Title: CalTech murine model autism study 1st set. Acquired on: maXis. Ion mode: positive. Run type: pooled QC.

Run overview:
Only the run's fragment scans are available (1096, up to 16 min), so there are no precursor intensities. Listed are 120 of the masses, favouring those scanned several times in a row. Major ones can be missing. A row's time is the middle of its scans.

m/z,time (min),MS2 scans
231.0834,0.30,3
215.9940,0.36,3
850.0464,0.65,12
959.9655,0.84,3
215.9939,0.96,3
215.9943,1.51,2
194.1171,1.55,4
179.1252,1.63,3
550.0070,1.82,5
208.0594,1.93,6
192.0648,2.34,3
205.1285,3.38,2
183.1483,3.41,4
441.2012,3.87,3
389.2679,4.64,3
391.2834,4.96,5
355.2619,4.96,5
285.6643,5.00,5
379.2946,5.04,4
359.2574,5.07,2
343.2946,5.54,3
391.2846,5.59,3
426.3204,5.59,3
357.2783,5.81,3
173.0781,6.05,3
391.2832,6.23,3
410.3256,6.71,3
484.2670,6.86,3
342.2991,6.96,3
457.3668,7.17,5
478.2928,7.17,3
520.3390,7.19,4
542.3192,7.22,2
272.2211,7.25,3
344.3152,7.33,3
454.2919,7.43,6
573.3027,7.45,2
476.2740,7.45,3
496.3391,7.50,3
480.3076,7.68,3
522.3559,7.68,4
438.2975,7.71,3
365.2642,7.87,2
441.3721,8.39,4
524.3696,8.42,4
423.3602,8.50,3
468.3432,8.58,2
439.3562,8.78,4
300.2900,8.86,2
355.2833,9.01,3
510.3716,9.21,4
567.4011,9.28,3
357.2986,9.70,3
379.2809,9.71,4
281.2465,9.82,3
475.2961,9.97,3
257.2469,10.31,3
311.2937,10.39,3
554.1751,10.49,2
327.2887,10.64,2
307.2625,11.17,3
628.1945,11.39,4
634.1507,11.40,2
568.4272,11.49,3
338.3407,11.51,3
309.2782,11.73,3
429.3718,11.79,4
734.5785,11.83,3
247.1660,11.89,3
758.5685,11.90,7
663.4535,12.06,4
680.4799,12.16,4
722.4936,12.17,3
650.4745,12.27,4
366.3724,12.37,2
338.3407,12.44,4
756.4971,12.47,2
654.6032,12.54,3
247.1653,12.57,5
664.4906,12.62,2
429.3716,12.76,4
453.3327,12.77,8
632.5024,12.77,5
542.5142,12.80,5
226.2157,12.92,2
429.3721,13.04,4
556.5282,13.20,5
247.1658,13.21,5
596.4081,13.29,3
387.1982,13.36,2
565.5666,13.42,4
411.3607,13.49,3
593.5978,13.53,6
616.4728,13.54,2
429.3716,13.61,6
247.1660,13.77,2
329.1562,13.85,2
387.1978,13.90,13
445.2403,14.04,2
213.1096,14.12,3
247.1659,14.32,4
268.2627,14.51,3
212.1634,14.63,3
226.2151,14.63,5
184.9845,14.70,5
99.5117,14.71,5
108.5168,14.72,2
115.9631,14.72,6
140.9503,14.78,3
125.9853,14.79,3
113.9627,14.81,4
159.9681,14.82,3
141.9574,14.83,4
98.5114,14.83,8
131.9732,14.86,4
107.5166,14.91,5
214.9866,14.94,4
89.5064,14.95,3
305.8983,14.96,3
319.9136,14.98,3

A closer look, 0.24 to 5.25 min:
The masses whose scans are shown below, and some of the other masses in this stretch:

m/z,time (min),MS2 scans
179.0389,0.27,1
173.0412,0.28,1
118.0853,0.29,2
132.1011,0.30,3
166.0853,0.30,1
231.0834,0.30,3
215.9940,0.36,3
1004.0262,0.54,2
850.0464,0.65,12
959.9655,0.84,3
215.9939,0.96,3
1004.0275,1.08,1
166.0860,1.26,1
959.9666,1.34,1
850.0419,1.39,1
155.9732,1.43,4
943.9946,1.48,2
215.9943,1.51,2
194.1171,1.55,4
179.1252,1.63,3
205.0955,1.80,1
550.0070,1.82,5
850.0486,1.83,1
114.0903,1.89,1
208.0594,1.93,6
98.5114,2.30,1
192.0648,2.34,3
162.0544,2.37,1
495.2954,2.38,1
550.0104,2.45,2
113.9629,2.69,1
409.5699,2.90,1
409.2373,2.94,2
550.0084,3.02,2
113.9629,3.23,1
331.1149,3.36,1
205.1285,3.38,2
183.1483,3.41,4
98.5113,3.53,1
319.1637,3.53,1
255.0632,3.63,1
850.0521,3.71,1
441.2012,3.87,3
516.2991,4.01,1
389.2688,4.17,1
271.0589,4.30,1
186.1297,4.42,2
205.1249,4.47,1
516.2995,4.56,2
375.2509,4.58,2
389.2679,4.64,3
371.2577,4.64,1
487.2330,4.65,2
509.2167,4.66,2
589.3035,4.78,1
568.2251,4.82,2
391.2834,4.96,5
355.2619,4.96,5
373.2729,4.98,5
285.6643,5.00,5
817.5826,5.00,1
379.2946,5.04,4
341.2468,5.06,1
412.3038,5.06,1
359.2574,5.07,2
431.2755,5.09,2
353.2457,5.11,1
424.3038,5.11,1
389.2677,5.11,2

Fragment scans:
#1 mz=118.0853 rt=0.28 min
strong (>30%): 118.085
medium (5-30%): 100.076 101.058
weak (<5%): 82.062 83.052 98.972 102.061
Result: Losses: H3N (ammonia) to 101.058, H2O (water) to 100.076. Level 3: C5H11NO2 | [M+H]+ | 5-aminopentanoate or isomer | C(CN)CCC(=O)O. Belongs to Carboxylic acids and derivatives.

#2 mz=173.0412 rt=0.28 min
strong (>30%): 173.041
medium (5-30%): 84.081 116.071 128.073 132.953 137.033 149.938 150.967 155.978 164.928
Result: No formula scored well. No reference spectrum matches.

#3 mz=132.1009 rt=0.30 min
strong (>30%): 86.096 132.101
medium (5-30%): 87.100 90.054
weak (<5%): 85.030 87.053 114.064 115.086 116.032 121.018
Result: Precursor loses C3H6 to 90.054, CH2O2 to 86.096. [M+H]+ of C6H13NO2; a weak lead is Leucine, CC(C)CC(N)C(=O)O or something close to it. Class: Carboxylic acids and derivatives. This scan alone may not settle the call.

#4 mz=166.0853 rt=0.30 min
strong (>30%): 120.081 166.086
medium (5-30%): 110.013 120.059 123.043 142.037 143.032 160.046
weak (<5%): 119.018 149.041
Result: Ion C9H12NO2+, likely [M+H]+ of C9H11NO2; structure open.
Candidates, with the chance of each:
Cinnamic acid, O=C(O)C=Cc1ccccc1 as [M+NH4]+ (0.10)
Phenylalanine, NC(Cc1ccccc1)C(=O)O as [M+H]+ (0.04)
something else (0.86)

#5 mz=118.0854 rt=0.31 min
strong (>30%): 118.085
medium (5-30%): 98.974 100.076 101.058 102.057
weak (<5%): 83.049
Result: The ion is C5H12NO2+.

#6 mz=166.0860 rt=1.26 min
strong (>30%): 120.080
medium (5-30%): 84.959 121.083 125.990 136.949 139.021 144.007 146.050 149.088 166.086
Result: Ion C9H12NO2+, likely [M+H]+ of C9H11NO2; structure open.
Candidates for C9H11NO2 [M+H]+, with the chance of each:
Phenylalanine, NC(Cc1ccccc1)C(=O)O (0.13)
something else (0.87)

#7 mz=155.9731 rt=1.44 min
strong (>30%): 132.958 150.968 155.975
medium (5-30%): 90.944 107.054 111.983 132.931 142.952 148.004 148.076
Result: Reads as inorganic or metal-containing ion.

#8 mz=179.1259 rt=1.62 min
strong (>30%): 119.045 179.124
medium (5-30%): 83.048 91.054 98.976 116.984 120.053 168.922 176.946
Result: The ion is C11H16NO+. The selected precursor is its M+1 isotope peak.

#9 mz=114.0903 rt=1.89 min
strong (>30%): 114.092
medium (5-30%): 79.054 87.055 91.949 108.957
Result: Precursor loses H2O + NH3 to 79.054. The ion is C6H12NO+. This scan alone may not settle the call.

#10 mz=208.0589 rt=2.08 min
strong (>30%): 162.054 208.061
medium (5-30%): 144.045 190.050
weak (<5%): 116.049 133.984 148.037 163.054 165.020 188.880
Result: Ion C10H10NO4+, likely [M+H]+ of C10H9NO4; structure open.
Candidates for C10H9NO4 [M+H]+, with the chance of each:
2-(6-hydroxy-2-oxo-1,3-dihydroindol-3-yl)acetic acid, O=C(O)CC1C(=O)Nc2cc(O)ccc21 (0.08)
2-(7-hydroxy-2-oxo-1,3-dihydroindol-3-yl)acetic acid, O=C(O)CC1C(=O)Nc2c(O)cccc21 (0.07)
2-(5-hydroxy-2-oxo-1,3-dihydroindol-3-yl)acetic acid, O=C(O)CC1C(=O)Nc2ccc(O)cc21 (in silico) (0.05)
something else (0.80)

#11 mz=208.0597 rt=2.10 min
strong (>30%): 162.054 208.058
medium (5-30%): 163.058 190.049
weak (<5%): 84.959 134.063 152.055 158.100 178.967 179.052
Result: Precursor loses H2O to 190.049, CH2O2 to 162.054. Candidate ion formulas, none certain: C10H10NO4+, score 0.92. If right, neutral C10H9NO4, [M+H]+. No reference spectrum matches.

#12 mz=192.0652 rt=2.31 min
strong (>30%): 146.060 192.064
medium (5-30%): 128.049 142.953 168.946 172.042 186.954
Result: Assigned product ions: 146.060 C9H8NO+, 128.049 C9H6N+. Ion C10H10NO3+, likely [M+H]+ of C10H9NO3; structure open.
Candidates for C10H9NO3 [M+H]+, with the chance of each:
(2-oxo-2,3-dihydro-1H-indol-3-yl)acetic acid, O=C(O)CC1C(O)=Nc2ccccc21 (0.35)
something else (0.65)

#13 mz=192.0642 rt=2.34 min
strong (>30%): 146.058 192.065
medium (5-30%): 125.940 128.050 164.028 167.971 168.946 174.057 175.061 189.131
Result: Precursor loses CH2O2 to 146.058. The ion is C10H10NO3+. This scan alone may not settle the call.

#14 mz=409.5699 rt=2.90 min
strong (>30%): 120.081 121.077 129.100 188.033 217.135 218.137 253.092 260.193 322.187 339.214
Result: No formula scored well. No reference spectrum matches.

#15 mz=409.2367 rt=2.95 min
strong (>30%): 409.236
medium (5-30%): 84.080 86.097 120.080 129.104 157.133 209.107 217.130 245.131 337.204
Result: No formula scored well. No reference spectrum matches.

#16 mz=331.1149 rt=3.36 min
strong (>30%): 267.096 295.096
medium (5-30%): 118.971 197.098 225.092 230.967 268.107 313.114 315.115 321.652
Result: Ion formula probably C18H19O6+. This scan alone may not settle the call.

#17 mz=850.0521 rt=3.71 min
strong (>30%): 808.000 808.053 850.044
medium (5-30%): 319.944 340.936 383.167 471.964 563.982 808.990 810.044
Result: Precursor loses C3H6 to 808.000. No formula scored well. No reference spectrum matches.

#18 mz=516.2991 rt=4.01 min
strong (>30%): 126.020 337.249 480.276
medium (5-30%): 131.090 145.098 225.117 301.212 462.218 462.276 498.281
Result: Precursor loses 2 H2O to 480.276. The ion is C26H46NO7S+.

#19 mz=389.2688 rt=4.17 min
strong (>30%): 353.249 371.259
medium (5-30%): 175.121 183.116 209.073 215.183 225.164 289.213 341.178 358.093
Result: Precursor loses H2O to 371.259. Fragment formulas: 371.259 C24H35O3+, 225.164 C17H21+, 183.116 C14H15+. Ion C24H37O4+, likely [M+H]+ of C24H36O4; structure open. Some main peaks are unassigned, so the spectrum may be mixed.

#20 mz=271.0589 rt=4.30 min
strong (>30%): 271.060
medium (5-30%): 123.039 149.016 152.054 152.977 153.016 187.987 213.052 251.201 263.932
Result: Ion formula probably C15H11O5+.

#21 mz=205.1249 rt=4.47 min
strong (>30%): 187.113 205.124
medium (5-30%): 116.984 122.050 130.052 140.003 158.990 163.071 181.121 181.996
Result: Precursor loses H2O to 187.113. Ion formula probably C10H21O2S+. This scan alone may not settle the call.

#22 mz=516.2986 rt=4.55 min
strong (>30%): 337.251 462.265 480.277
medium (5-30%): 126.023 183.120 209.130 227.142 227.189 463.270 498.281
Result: Precursor loses 2 H2O to 480.277, 3 H2O to 462.265. Assigned ions: 480.277 C26H42NO5S+, 462.265 C26H40NO4S+, 337.251 C24H33O+. Likely Taurocholic acid, CC(CCC(=O)NCCS(=O)(=O)O)C1CCC2C3C(O)CC4CC(O)CCC4(C)C3CC(O)C12C or a close isomer (C26H45NO7S, [M+H]+). Class: Steroids and steroid derivatives.
Candidates for C26H45NO7S [M+H]+, with the chance of each:
Taurocholic acid, CC(CCC(=O)NCCS(=O)(=O)O)C1CCC2C3C(O)CC4CC(O)CCC4(C)C3CC(O)C12C (0.27)
CC(CCC(=O)NCCS(=O)(=O)O)C1CCC2C3(O)CCC4CC(O)CCC4(C)C3CC(O)C12C (0.11)
CC(CCC(=O)NCCS(=O)(=O)O)C1CCC2C3C(O)CC4CC(O)CCC4(C)C3(O)CCC12C (0.03)
something else (0.59)

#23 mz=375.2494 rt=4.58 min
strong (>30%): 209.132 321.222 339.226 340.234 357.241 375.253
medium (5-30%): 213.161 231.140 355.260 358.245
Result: Precursor loses 2 H2O to 339.226. No formula scored well. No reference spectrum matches.

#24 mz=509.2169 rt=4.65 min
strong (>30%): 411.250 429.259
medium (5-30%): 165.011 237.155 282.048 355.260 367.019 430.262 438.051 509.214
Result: Precursor loses SO3 to 429.259. Fragments: 429.259 C24H38NaO5+, 411.250 C24H36NaO4+. Ion C24H38NaO8S+, likely [M+Na]+ of C24H38O8S; structure open. Class: Steroids and steroid derivatives.

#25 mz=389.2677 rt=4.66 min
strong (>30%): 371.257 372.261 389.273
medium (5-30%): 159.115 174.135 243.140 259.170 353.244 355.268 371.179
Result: Precursor loses H2O to 371.257. Ion C24H37O4+, likely [M+H]+ of C24H36O4; structure open. Class: Steroids and steroid derivatives.
Candidates for C24H36O4 [M+H]+, with the chance of each:
3,12-Diketocholanic acid, CC(CCC(=O)O)C1CCC2C3CCC4CC(=O)CCC4(C)C3CC(=O)C12C (0.20)
3,7-Diketocholanic acid, CC(CCC(=O)O)C1CCC2C3C(=O)CC4CC(=O)CCC4(C)C3CCC12C (0.03)
something else (0.77)

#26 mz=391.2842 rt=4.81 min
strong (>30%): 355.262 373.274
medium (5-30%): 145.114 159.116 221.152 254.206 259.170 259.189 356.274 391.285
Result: The ion is C24H39O4+. Class: Steroids and steroid derivatives.

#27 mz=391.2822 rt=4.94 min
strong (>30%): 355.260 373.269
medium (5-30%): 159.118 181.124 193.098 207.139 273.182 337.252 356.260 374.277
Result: The ion is C24H39O4+. Class: Steroids and steroid derivatives.

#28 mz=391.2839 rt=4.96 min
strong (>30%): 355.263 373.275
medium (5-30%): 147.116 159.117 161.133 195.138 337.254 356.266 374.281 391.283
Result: The ion is C24H39O4+. Class: Steroids and steroid derivatives.

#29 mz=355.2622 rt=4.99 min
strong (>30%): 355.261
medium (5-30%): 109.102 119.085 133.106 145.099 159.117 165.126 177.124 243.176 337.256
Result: Assigned ions: 165.126 C11H17O+, 159.117 C12H15+, 119.085 C9H11+, 109.102 C8H13+. Ion formula probably C24H35O2+.

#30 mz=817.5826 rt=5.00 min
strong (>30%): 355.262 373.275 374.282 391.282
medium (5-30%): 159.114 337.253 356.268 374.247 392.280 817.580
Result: Peaks explained: 391.282 C24H39O4+, 373.275 C24H37O3+, 355.262 C24H35O2+, 337.253 C24H33O+. The ion is C48H81O10+.

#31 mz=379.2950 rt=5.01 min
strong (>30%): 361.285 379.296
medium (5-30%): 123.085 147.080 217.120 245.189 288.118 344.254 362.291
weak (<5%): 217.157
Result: Precursor loses H2O to 361.285. Assigned ions: 361.285 C22H37N2O2+, 245.189 C17H25O+, 217.157 C15H21O+, 147.080 C10H11O+. Ion formula probably C22H39N2O3+.

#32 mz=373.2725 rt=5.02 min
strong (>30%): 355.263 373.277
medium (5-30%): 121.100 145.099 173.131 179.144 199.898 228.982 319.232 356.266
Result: Candidate ion formulas, none certain: C24H37O3+, score 0.92. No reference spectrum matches.

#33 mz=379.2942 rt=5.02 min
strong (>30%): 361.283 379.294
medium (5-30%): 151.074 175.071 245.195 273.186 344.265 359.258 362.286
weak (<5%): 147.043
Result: Precursor loses H2O to 361.283. Ion formula probably C22H39N2O3+. This scan alone may not settle the call.

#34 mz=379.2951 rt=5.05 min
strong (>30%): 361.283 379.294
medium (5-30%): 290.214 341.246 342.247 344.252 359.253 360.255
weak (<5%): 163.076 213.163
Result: Precursor loses H2O to 361.283. Ion formula probably C22H39N2O3+. This scan alone may not settle the call.

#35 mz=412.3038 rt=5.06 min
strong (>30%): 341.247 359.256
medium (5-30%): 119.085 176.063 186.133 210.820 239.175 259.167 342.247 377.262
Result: Fragments: 359.256 C23H35O3+, 341.247 C23H33O2+, 119.085 C9H11+. The ion is C23H42NO5+.

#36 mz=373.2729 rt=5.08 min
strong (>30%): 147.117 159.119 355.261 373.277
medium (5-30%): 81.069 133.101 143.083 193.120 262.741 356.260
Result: Precursor loses H2O to 355.261. No formula scored well. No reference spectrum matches.

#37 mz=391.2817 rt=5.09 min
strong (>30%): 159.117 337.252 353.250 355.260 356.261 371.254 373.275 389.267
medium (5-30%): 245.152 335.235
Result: Precursor loses 2 H2O to 355.260. The ion is C24H39O4+.

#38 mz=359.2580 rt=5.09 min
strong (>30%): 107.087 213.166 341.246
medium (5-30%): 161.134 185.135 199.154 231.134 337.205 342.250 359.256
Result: Precursor loses H2O to 341.246. The ion is C23H35O3+. Some main peaks are unassigned, so the spectrum may be mixed.

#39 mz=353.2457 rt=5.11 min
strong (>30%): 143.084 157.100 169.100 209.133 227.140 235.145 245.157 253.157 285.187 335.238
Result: No formula scored well. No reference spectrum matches.

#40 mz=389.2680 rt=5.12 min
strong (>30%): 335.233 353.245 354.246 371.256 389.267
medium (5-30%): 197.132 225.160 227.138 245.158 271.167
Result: Precursor loses H2O to 371.256, 2 H2O to 353.245. Likely 7-Ketodeoxycholic acid, CC(CCC(=O)O)C1CCC2C3C(=O)CC4CC(O)CCC4(C)C3CC(O)C12C or a close isomer (C24H38O5, [M+H-H2O]+). Class: Steroids and steroid derivatives.
Candidates, with the chance of each:
7-Ketodeoxycholic acid, CC(CCC(=O)O)C1CCC2C3C(=O)CC4CC(O)CCC4(C)C3CC(O)C12C as [M+H-H2O]+ (0.41)
CC(CCC(=O)O)C1CCC2C3=CCC4CC(O)CCC4(C)C3=CC(O)C21C as [M+H]+ (0.04)
something else (0.55)

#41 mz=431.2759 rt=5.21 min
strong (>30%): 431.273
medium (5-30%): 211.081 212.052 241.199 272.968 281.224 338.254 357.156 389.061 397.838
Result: Ion formula probably C24H40NaO5+. This ion alone may not settle the call.

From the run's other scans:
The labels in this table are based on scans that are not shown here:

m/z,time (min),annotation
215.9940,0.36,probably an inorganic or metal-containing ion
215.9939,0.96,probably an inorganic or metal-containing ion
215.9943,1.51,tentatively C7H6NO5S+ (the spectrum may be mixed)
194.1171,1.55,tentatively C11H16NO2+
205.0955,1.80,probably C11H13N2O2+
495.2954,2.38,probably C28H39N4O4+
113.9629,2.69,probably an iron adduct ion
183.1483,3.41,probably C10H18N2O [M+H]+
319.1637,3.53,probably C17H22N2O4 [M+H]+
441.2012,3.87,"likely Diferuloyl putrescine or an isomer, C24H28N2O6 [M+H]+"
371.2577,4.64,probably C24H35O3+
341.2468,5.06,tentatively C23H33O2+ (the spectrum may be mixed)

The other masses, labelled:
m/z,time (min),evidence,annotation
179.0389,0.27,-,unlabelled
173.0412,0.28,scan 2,unlabelled
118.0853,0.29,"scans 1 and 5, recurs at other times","tentatively 5-aminopentanoate or an isomer, C5H11NO2 [M+H]+ (perhaps background, or a peak's tail)"
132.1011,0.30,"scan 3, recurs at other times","tentatively Leucine or an isomer, C6H13NO2 [M+H]+ (perhaps background, or a peak's tail)"
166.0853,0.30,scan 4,probably C9H11NO2 [M+H]+
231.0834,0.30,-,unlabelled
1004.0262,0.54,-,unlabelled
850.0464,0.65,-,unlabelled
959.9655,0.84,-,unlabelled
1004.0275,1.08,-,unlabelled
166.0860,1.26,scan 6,probably C9H11NO2 [M+H]+
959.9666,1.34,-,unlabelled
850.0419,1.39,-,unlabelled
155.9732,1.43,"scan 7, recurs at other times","probably an inorganic or metal-containing ion (perhaps background, or a peak's tail)"
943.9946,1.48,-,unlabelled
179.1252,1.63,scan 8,perhaps an isotope peak of C11H16NO+
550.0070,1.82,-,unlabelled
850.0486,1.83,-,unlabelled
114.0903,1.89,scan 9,probably C6H12NO+
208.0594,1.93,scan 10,probably C10H9NO4 [M+H]+
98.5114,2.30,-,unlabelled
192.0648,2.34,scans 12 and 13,probably C10H9NO3 [M+H]+
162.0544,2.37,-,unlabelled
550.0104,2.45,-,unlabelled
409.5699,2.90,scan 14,unlabelled
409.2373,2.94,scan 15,unlabelled
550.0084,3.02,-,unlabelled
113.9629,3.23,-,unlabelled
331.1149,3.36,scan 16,tentatively C18H19O6+
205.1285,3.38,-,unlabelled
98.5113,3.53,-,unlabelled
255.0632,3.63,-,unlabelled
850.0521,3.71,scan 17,unlabelled
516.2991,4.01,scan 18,probably C26H46NO7S+
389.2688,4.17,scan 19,probably C24H36O4 [M+H]+ (the spectrum may be mixed)
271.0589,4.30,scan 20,tentatively C15H11O5+
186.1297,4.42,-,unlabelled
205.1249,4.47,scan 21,tentatively C10H21O2S+
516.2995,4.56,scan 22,"likely Taurocholic acid or an isomer, C26H45NO7S [M+H]+"
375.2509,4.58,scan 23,unlabelled
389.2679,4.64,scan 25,probably C24H36O4 [M+H]+
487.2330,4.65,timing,probably [M+H]+ of the molecule that gives 509.2167 (C24H38O8S)
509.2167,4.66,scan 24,probably C24H38O8S [M+Na]+
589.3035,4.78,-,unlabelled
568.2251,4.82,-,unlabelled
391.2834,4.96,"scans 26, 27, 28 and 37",C24H39O4+
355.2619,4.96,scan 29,tentatively C24H35O2+
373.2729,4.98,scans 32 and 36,unlabelled
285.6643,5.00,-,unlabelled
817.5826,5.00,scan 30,C48H81O10+
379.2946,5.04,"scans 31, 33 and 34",tentatively C22H39N2O3+
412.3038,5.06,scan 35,C23H42NO5+
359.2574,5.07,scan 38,probably C23H35O3+ (the spectrum may be mixed)
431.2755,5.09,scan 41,tentatively C24H40NaO5+
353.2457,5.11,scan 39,unlabelled
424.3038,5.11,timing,probably [M+NH4]+ of the molecule that gives 389.2677 (likely 7-Ketodeoxycholic acid or an isomer)
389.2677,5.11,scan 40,"likely 7-Ketodeoxycholic acid or an isomer, C24H38O5 [M+H-H2O]+"

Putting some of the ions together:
- At 4.66 min, 2 masses probably come from one molecule, C24H38O8S: 509.2167 [M+Na]+ and 487.2330 [M+H]+.
- At 5.11 min, 2 masses probably come from one molecule, likely 7-Ketodeoxycholic acid or an isomer (C24H38O5): 389.2677 [M+H-H2O]+ and 424.3038 [M+NH4]+.